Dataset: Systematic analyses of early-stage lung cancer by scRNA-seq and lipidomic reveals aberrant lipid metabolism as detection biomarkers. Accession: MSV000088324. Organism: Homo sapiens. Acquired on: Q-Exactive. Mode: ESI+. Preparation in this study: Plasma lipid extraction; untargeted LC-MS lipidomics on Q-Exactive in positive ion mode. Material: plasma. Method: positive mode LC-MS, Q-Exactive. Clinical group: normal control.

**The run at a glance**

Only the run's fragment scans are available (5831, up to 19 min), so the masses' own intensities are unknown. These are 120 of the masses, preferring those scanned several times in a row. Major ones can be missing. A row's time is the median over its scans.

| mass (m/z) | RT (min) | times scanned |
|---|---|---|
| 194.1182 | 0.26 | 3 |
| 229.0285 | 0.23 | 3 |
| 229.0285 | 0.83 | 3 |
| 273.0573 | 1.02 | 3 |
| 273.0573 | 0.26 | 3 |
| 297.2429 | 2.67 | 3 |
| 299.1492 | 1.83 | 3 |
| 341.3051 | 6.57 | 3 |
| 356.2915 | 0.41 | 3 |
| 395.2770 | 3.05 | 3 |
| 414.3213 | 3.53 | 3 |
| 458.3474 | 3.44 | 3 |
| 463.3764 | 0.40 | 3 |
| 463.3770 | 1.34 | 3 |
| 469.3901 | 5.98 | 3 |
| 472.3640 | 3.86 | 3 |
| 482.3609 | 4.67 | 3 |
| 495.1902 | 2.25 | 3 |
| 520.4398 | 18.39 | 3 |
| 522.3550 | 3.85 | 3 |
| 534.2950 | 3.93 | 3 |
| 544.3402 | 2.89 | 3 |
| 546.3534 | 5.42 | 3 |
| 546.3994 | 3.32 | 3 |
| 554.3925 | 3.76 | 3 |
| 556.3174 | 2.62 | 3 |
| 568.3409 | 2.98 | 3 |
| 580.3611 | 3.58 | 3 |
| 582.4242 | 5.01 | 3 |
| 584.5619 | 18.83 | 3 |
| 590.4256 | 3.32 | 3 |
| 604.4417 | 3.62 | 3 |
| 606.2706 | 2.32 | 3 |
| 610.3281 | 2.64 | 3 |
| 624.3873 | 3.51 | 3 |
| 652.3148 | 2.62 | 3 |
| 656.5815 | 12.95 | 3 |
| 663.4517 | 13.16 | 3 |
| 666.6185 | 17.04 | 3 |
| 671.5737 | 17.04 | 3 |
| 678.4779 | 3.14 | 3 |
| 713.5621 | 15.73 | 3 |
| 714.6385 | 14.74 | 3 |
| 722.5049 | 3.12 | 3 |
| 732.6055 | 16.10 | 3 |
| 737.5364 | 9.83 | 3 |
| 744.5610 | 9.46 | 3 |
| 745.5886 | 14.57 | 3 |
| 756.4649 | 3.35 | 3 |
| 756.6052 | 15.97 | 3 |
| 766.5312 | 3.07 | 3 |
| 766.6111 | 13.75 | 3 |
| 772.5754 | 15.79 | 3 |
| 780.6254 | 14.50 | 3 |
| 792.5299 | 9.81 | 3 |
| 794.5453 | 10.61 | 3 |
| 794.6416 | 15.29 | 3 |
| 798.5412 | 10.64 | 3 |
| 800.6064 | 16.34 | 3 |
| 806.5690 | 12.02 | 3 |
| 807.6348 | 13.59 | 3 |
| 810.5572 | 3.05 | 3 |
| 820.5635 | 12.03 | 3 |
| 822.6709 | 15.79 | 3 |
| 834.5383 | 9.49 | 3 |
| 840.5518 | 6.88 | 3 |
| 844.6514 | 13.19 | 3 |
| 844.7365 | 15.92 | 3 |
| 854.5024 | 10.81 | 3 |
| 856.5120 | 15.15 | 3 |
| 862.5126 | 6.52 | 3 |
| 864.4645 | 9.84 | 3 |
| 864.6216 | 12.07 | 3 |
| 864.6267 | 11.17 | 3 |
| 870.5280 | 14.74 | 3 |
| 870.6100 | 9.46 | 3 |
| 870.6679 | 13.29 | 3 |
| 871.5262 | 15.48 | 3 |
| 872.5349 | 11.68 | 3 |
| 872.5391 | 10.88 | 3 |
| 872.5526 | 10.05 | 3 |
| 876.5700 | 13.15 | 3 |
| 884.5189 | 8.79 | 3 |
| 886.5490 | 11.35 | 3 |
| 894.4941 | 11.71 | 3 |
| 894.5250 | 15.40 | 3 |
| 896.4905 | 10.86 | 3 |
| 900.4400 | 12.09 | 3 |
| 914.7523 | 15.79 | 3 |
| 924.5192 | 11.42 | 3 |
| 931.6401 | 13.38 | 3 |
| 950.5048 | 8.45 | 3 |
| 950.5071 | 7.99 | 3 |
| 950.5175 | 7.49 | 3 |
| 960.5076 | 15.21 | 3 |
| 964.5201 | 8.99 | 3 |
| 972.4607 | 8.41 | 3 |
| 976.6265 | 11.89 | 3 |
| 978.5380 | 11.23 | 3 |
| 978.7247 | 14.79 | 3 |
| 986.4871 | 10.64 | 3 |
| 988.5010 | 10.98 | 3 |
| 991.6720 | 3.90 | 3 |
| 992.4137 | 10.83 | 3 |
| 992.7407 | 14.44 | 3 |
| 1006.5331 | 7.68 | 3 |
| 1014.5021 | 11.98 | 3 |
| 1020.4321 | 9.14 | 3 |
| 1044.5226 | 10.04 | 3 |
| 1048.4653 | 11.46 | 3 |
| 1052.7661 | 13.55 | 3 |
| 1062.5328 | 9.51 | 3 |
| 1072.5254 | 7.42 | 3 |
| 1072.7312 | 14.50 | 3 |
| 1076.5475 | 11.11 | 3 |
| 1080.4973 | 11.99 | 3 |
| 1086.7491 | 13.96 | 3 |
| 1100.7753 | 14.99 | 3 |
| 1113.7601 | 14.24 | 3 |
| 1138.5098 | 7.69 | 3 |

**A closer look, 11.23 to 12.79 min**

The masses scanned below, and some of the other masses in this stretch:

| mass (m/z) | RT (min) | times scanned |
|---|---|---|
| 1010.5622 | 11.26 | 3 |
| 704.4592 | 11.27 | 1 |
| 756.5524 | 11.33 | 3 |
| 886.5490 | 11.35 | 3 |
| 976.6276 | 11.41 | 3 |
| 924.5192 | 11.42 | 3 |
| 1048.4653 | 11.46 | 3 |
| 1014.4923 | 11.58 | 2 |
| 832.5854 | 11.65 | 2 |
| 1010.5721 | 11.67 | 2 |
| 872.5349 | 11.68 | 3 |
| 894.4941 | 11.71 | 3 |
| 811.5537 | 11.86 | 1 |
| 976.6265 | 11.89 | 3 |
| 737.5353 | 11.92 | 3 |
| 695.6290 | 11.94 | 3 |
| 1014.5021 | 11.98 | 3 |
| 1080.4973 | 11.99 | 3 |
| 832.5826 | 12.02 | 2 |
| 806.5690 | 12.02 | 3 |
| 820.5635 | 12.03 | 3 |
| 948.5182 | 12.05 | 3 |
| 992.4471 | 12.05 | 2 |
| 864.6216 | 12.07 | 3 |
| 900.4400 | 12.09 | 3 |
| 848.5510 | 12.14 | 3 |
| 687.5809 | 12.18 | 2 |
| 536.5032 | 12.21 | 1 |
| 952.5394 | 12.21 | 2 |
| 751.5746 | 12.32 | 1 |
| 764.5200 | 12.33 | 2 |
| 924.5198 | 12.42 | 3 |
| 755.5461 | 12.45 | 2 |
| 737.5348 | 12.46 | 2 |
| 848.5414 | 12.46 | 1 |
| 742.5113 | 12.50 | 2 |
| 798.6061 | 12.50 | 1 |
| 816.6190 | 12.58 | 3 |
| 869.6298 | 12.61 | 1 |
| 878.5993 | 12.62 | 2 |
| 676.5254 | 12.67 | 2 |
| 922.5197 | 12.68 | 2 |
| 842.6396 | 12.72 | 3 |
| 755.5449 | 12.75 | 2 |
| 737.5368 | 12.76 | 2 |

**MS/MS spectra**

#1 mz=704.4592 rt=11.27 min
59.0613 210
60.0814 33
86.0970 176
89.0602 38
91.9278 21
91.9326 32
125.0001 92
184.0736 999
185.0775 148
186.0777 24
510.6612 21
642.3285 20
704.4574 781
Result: Small ions: 86.0970 C5H12N+, 59.0613 C2H7N2+.

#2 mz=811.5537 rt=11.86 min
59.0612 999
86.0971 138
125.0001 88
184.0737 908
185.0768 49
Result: Small ions: 86.0971 C5H12N+, 59.0612 C2H7N2+.

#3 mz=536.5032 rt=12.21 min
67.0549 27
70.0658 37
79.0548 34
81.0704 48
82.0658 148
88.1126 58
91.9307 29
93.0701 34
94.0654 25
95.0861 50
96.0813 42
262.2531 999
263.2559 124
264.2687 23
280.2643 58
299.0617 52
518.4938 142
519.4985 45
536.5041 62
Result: C34H66NO3+; most likely C34H65NO3 as [M+H]+. No structure assigned. Confidence 0.97. Likely class: Sphingolipids.
Fragment ions: 81.0704 C6H9+ | 82.0658 C5H8N+ | 88.1126 C5H14N+ | 95.0861 C7H11+ | 96.0813 C6H10N+ | 262.2531 C18H32N+ | 280.2643 C18H34NO+ | 518.4938 C34H64NO2+ | 536.5041 C34H66NO3+ precursor

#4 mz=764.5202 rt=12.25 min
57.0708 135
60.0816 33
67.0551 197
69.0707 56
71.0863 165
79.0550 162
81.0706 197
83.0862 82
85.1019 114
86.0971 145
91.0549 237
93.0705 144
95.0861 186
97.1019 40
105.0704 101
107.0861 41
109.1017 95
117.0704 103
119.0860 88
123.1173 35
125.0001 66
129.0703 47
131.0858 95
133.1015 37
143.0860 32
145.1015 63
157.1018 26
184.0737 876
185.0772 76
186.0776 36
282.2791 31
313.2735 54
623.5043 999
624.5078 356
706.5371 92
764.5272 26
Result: The ion is C43H75NO8P+. Confidence 0.99. Likely class: Glycerophospholipids.
Fragment ions: 57.0708 C4H9+ | 67.0551 C5H7+ | 69.0707 C5H9+ | 71.0863 C5H11+ | 79.0550 C6H7+ | 81.0706 C6H9+ | 83.0862 C6H11+ | 85.1019 C6H13+ | 86.0971 C5H12N+ | 91.0549 C7H7+ | 93.0705 C7H9+ | 95.0861 C7H11+ | 97.1019 C7H13+ | 105.0704 C8H9+ | 107.0861 C8H11+ | 109.1017 C8H13+ | 117.0704 C9H9+ | 119.0860 C9H11+ | 125.0001 C2H6O4P+ | 129.0703 C10H9+ | 131.0858 C10H11+ | 145.1015 C11H13+ | 313.2735 C19H37O3+ | 764.5272 C43H75NO8P+ precursor

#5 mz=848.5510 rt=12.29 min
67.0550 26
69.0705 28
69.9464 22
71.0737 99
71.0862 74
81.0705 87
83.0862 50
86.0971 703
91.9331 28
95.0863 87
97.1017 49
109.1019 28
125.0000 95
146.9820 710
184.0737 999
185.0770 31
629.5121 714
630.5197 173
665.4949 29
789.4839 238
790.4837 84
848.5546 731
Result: Precursor loses C3H9N to 789.4839. Small ions: 95.0863 C7H11+, 86.0971 C5H12N+, 81.0705 C6H9+, 71.0862 C5H11+.

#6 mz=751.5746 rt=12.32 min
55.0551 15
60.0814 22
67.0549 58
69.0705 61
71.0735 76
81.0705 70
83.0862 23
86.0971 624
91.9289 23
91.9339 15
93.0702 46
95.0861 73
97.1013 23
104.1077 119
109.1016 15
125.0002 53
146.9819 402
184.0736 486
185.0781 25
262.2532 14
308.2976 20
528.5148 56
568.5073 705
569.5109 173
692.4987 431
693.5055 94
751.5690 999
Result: Level 3: C41H81N2O6P | [M+Na]+ | SM 36:2;O2 or isomer. Belongs to sphingomyelin.
Fragment ions: 81.0705 C6H9+ | 83.0862 C6H11+ | 86.0971 C5H12N+ | 93.0702 C7H9+ | 95.0861 C7H11+ | 692.4987 C38H72NNaO6P+ | 751.5690 C41H81N2NaO6P+ precursor

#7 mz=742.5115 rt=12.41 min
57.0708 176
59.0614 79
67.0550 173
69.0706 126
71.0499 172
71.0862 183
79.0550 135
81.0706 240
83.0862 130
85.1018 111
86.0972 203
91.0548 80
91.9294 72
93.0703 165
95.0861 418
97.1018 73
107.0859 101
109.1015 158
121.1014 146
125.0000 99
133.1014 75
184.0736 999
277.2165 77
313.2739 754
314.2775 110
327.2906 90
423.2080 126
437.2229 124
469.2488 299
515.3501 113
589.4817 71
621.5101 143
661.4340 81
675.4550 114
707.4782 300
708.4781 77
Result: Precursor loses H2O + NH3 to 707.4782. Small ions: 133.1014 C10H13+, 121.1014 C9H13+, 109.1015 C8H13+, 107.0859 C8H11+, 97.1018 C7H13+, 95.0861 C7H11+, 93.0703 C7H9+, 91.0548 C7H7+, 86.0972 C5H12N+, 85.1018 C6H13+, 83.0862 C6H11+, 81.0706 C6H9+, 79.0550 C6H7+, 71.0862 C5H11+, 71.0499 C4H7O+, 69.0706 C5H9+, 67.0550 C5H7+, 59.0614 C2H7N2+, 57.0708 C4H9+.

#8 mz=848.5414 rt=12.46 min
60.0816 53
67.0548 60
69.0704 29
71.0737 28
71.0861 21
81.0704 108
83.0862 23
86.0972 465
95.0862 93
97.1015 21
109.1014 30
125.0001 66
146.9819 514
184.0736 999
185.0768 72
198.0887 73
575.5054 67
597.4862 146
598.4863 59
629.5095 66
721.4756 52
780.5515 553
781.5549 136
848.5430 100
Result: Tentative composition C45H80NNaO10P+. This ion alone may not settle the call. Confidence 0.85.
Fragment ions: 60.0816 C3H10N+ | 67.0548 C5H7+ | 81.0704 C6H9+ | 86.0972 C5H12N+ | 95.0862 C7H11+ | 146.9819 C2H5NaO4P+ | 848.5430 C45H80NNaO10P+ precursor

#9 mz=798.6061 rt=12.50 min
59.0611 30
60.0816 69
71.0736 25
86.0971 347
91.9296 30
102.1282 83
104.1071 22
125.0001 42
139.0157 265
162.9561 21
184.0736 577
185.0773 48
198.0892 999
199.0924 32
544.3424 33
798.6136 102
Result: Tentative composition C45H85NO8P+.
Fragment ions: 60.0816 C3H10N+ | 86.0971 C5H12N+ | 102.1282 C6H16N+ | 125.0001 C2H6O4P+ | 139.0157 C3H8O4P+ | 198.0892 C6H17NO4P+ | 798.6136 C45H85NO8P+ precursor

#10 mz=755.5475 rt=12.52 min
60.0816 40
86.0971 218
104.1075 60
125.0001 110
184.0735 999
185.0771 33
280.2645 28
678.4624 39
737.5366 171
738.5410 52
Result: Small ions: 104.1075 C5H14NO+, 86.0971 C5H12N+.

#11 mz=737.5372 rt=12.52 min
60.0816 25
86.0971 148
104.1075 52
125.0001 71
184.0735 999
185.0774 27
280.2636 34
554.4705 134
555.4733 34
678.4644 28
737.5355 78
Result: Small ions: 104.1075 C5H14NO+, 86.0971 C5H12N+.

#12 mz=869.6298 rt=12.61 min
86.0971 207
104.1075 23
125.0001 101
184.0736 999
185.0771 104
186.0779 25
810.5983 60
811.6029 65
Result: A weak lead: PC 40:5;O, C48H86NO9P, [M+NH4]+. Confidence 0.55.
Fragment ions: 86.0971 C5H12N+ | 125.0001 C2H6O4P+ | 811.6029 C45H84N2O8P+

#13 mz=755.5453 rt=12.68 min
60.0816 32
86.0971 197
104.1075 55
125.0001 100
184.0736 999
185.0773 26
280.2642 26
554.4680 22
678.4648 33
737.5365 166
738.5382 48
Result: Tentative composition C40H81KN2O6P+. This ion alone may not settle the call. Confidence 0.55.
Fragment ions: 86.0971 C5H12N+ | 104.1075 C5H14NO+ | 737.5365 C40H79KN2O5P+

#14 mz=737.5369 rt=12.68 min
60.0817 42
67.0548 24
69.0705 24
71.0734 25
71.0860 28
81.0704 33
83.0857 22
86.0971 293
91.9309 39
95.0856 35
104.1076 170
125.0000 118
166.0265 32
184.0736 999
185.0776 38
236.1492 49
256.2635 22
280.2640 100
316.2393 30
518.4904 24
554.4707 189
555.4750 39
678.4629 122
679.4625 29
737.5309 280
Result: Small ions: 104.1076 C5H14NO+, 86.0971 C5H12N+.

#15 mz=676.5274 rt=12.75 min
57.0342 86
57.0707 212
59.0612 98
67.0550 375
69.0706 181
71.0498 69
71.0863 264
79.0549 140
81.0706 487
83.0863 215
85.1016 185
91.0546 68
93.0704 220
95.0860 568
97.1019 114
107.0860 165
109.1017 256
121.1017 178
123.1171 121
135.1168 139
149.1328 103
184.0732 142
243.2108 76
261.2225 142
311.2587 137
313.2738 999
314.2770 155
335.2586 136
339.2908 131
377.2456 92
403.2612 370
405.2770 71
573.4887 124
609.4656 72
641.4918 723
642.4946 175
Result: Precursor loses H2O + NH3 to 641.4918. Ranked ion formulas (unconfirmed): C37H75NO7P+ 0.77. Top candidate: [M+H]+ of C37H74NO7P. If C37H75NO7P+: fragments: 641.4918 C37H70O6P+, 609.4656 C36H66O5P+, 573.4887 C37H65O4+, 405.2770 C21H42O5P+, 403.2612 C21H40O5P+, 377.2456 C19H38O5P+, 339.2908 C21H39O3+, 335.2586 C21H35O3+, 313.2738 C19H37O3+, 311.2587 C19H35O3+, 261.2225 C18H29O+, 243.2108 C18H27+, 149.1328 C11H17+, 135.1168 C10H15+, 123.1171 C9H15+, 121.1017 C9H13+, 109.1017 C8H13+, 107.0860 C8H11+, 97.1019 C7H13+, 95.0860 C7H11+, 93.0704 C7H9+, 91.0546 C7H7+, 85.1016 C6H13+, 83.0863 C6H11+, 81.0706 C6H9+, 79.0549 C6H7+, 71.0863 C5H11+, 71.0498 C4H7O+, 69.0706 C5H9+, 67.0550 C5H7+, 57.0707 C4H9+, 57.0342 C3H5O+.

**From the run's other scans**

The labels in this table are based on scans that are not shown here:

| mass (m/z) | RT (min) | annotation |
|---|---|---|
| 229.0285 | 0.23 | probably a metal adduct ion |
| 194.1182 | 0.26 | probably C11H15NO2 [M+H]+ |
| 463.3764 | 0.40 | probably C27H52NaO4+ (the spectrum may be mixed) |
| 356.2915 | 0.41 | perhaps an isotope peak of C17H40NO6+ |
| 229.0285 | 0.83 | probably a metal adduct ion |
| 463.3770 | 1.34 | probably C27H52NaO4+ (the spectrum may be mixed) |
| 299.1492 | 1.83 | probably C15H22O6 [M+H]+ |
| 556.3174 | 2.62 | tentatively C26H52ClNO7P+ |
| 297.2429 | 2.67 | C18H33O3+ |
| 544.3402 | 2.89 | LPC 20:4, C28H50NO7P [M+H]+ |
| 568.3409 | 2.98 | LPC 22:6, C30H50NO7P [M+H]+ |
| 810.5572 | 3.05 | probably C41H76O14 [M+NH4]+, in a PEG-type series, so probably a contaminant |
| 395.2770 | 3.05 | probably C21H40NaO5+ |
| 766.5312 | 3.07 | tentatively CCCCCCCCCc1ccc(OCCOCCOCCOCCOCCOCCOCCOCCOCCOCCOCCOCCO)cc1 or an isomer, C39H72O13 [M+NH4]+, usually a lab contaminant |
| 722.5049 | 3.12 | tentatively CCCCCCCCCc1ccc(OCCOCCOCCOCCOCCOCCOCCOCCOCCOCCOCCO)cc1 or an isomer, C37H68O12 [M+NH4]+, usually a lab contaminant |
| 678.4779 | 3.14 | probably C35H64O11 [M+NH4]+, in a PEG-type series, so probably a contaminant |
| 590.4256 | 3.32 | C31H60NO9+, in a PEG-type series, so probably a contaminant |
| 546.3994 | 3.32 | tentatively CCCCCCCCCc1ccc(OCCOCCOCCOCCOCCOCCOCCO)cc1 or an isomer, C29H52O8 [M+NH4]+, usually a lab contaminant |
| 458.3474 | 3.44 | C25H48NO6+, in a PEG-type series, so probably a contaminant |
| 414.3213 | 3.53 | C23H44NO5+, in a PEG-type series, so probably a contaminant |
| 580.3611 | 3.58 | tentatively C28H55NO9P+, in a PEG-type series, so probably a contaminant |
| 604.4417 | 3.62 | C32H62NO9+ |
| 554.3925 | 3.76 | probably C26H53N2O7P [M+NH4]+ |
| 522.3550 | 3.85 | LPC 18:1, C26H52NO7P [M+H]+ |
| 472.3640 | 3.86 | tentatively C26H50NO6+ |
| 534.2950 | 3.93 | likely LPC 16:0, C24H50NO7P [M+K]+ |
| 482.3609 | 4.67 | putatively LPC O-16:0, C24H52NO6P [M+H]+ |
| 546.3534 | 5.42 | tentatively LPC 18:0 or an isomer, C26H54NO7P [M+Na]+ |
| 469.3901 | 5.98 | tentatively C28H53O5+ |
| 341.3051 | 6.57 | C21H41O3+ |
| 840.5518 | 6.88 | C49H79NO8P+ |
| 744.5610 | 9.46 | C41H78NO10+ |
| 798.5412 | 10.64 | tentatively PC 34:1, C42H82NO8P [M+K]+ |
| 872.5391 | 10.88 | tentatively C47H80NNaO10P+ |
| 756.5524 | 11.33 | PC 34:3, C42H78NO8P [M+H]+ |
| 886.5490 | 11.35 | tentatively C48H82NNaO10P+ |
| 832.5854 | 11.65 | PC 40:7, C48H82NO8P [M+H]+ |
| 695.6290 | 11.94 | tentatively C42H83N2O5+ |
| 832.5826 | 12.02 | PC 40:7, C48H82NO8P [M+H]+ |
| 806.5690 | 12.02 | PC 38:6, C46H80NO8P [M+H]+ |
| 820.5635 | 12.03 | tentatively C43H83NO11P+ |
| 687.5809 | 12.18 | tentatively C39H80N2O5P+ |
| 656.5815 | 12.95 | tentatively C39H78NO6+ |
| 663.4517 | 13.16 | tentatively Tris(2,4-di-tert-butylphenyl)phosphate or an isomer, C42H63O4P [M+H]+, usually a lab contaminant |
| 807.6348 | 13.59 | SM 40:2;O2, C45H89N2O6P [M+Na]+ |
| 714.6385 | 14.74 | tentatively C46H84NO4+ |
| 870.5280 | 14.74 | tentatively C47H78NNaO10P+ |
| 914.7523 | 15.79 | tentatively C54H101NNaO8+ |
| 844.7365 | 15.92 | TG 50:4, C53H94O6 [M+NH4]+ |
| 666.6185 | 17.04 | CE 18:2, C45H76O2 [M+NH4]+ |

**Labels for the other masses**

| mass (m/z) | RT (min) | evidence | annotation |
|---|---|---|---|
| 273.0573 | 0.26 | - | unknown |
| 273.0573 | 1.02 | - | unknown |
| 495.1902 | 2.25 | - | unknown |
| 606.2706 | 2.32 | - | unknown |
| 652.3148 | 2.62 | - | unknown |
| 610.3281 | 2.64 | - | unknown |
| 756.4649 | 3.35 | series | probably an ethoxylated polymer, in a series with steps of C2H4O |
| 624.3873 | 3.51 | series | probably an ethoxylated polymer, in a series with steps of C2H4O |
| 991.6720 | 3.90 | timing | probably [2M+H]+ of the molecule that gives 534.2950 (likely LPC 16:0) |
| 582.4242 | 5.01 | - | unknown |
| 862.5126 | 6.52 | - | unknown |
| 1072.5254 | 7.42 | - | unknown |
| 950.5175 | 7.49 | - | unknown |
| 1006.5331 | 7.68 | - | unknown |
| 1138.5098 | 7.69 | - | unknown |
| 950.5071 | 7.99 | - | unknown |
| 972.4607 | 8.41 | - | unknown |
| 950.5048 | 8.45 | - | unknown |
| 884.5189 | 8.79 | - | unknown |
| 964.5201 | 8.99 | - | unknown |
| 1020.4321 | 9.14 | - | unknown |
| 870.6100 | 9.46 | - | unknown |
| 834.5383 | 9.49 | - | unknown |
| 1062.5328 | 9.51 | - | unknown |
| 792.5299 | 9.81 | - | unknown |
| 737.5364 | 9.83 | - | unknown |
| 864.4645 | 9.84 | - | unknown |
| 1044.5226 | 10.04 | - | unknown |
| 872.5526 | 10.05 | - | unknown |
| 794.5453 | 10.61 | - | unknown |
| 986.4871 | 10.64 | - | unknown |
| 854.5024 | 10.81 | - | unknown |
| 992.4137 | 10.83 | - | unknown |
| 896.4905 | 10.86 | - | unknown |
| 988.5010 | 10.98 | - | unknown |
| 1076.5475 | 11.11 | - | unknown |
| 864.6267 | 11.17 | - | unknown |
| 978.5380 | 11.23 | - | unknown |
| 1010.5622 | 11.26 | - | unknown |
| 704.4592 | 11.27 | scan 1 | unknown |
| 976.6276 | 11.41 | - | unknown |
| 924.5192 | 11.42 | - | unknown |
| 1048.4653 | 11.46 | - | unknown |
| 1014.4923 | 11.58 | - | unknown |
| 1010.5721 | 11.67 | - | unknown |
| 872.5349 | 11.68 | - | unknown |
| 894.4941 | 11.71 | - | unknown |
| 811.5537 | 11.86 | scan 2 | unknown |
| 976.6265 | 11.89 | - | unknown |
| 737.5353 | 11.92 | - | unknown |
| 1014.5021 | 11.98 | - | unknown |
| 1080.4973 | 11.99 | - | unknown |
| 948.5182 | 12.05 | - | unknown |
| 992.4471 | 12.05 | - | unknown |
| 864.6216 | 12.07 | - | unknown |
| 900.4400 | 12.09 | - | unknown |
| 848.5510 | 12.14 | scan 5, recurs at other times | unknown (perhaps background, or a peak's tail) |
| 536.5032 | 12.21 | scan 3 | probably C34H65NO3 [M+H]+ |
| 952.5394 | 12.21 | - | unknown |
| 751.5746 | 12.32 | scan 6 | tentatively SM 36:2;O2 or an isomer, C41H81N2O6P [M+Na]+ |
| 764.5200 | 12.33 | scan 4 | C43H75NO8P+ |
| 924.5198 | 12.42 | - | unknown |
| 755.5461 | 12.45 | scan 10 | unknown |
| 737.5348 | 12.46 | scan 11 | unknown |
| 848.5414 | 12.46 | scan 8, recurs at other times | tentatively C45H80NNaO10P+ (perhaps background, or a peak's tail) |
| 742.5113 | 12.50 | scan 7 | unknown |
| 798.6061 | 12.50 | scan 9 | tentatively C45H85NO8P+ |
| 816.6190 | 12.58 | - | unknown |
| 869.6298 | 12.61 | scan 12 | tentatively PC 40:5;O, C48H86NO9P [M+NH4]+ |
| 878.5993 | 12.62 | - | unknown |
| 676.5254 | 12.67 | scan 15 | unknown |
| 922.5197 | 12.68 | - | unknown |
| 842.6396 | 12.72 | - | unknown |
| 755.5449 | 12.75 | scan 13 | tentatively C40H81KN2O6P+ |
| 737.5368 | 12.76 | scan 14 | unknown |
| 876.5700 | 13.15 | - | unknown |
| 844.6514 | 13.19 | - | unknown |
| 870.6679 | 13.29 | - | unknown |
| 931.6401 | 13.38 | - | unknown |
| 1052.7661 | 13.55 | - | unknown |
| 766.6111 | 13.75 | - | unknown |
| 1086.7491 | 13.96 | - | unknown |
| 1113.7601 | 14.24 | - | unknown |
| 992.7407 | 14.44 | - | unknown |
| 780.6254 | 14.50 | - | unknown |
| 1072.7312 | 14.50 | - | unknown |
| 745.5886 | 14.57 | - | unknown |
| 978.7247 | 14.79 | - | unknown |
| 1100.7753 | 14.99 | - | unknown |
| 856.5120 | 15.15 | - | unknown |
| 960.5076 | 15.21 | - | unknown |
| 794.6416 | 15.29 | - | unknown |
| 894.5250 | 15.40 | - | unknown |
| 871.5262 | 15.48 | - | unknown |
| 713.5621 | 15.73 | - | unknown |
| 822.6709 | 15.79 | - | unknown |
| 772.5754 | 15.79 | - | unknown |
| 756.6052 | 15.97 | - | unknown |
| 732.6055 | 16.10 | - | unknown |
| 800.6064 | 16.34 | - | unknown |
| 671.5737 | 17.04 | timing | probably [M+Na]+ of the molecule that gives 666.6185 (CE 18:2) |
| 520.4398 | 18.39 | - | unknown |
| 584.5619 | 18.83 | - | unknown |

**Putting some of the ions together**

- At 3.93 min, 2 masses probably come from one molecule, likely LPC 16:0 (C24H50NO7P): 534.2950 [M+K]+ and 991.6720 [2M+H]+.
- At 17.04 min, 2 masses probably come from one molecule, CE 18:2 (C45H76O2): 666.6185 [M+NH4]+ and 671.5737 [M+Na]+.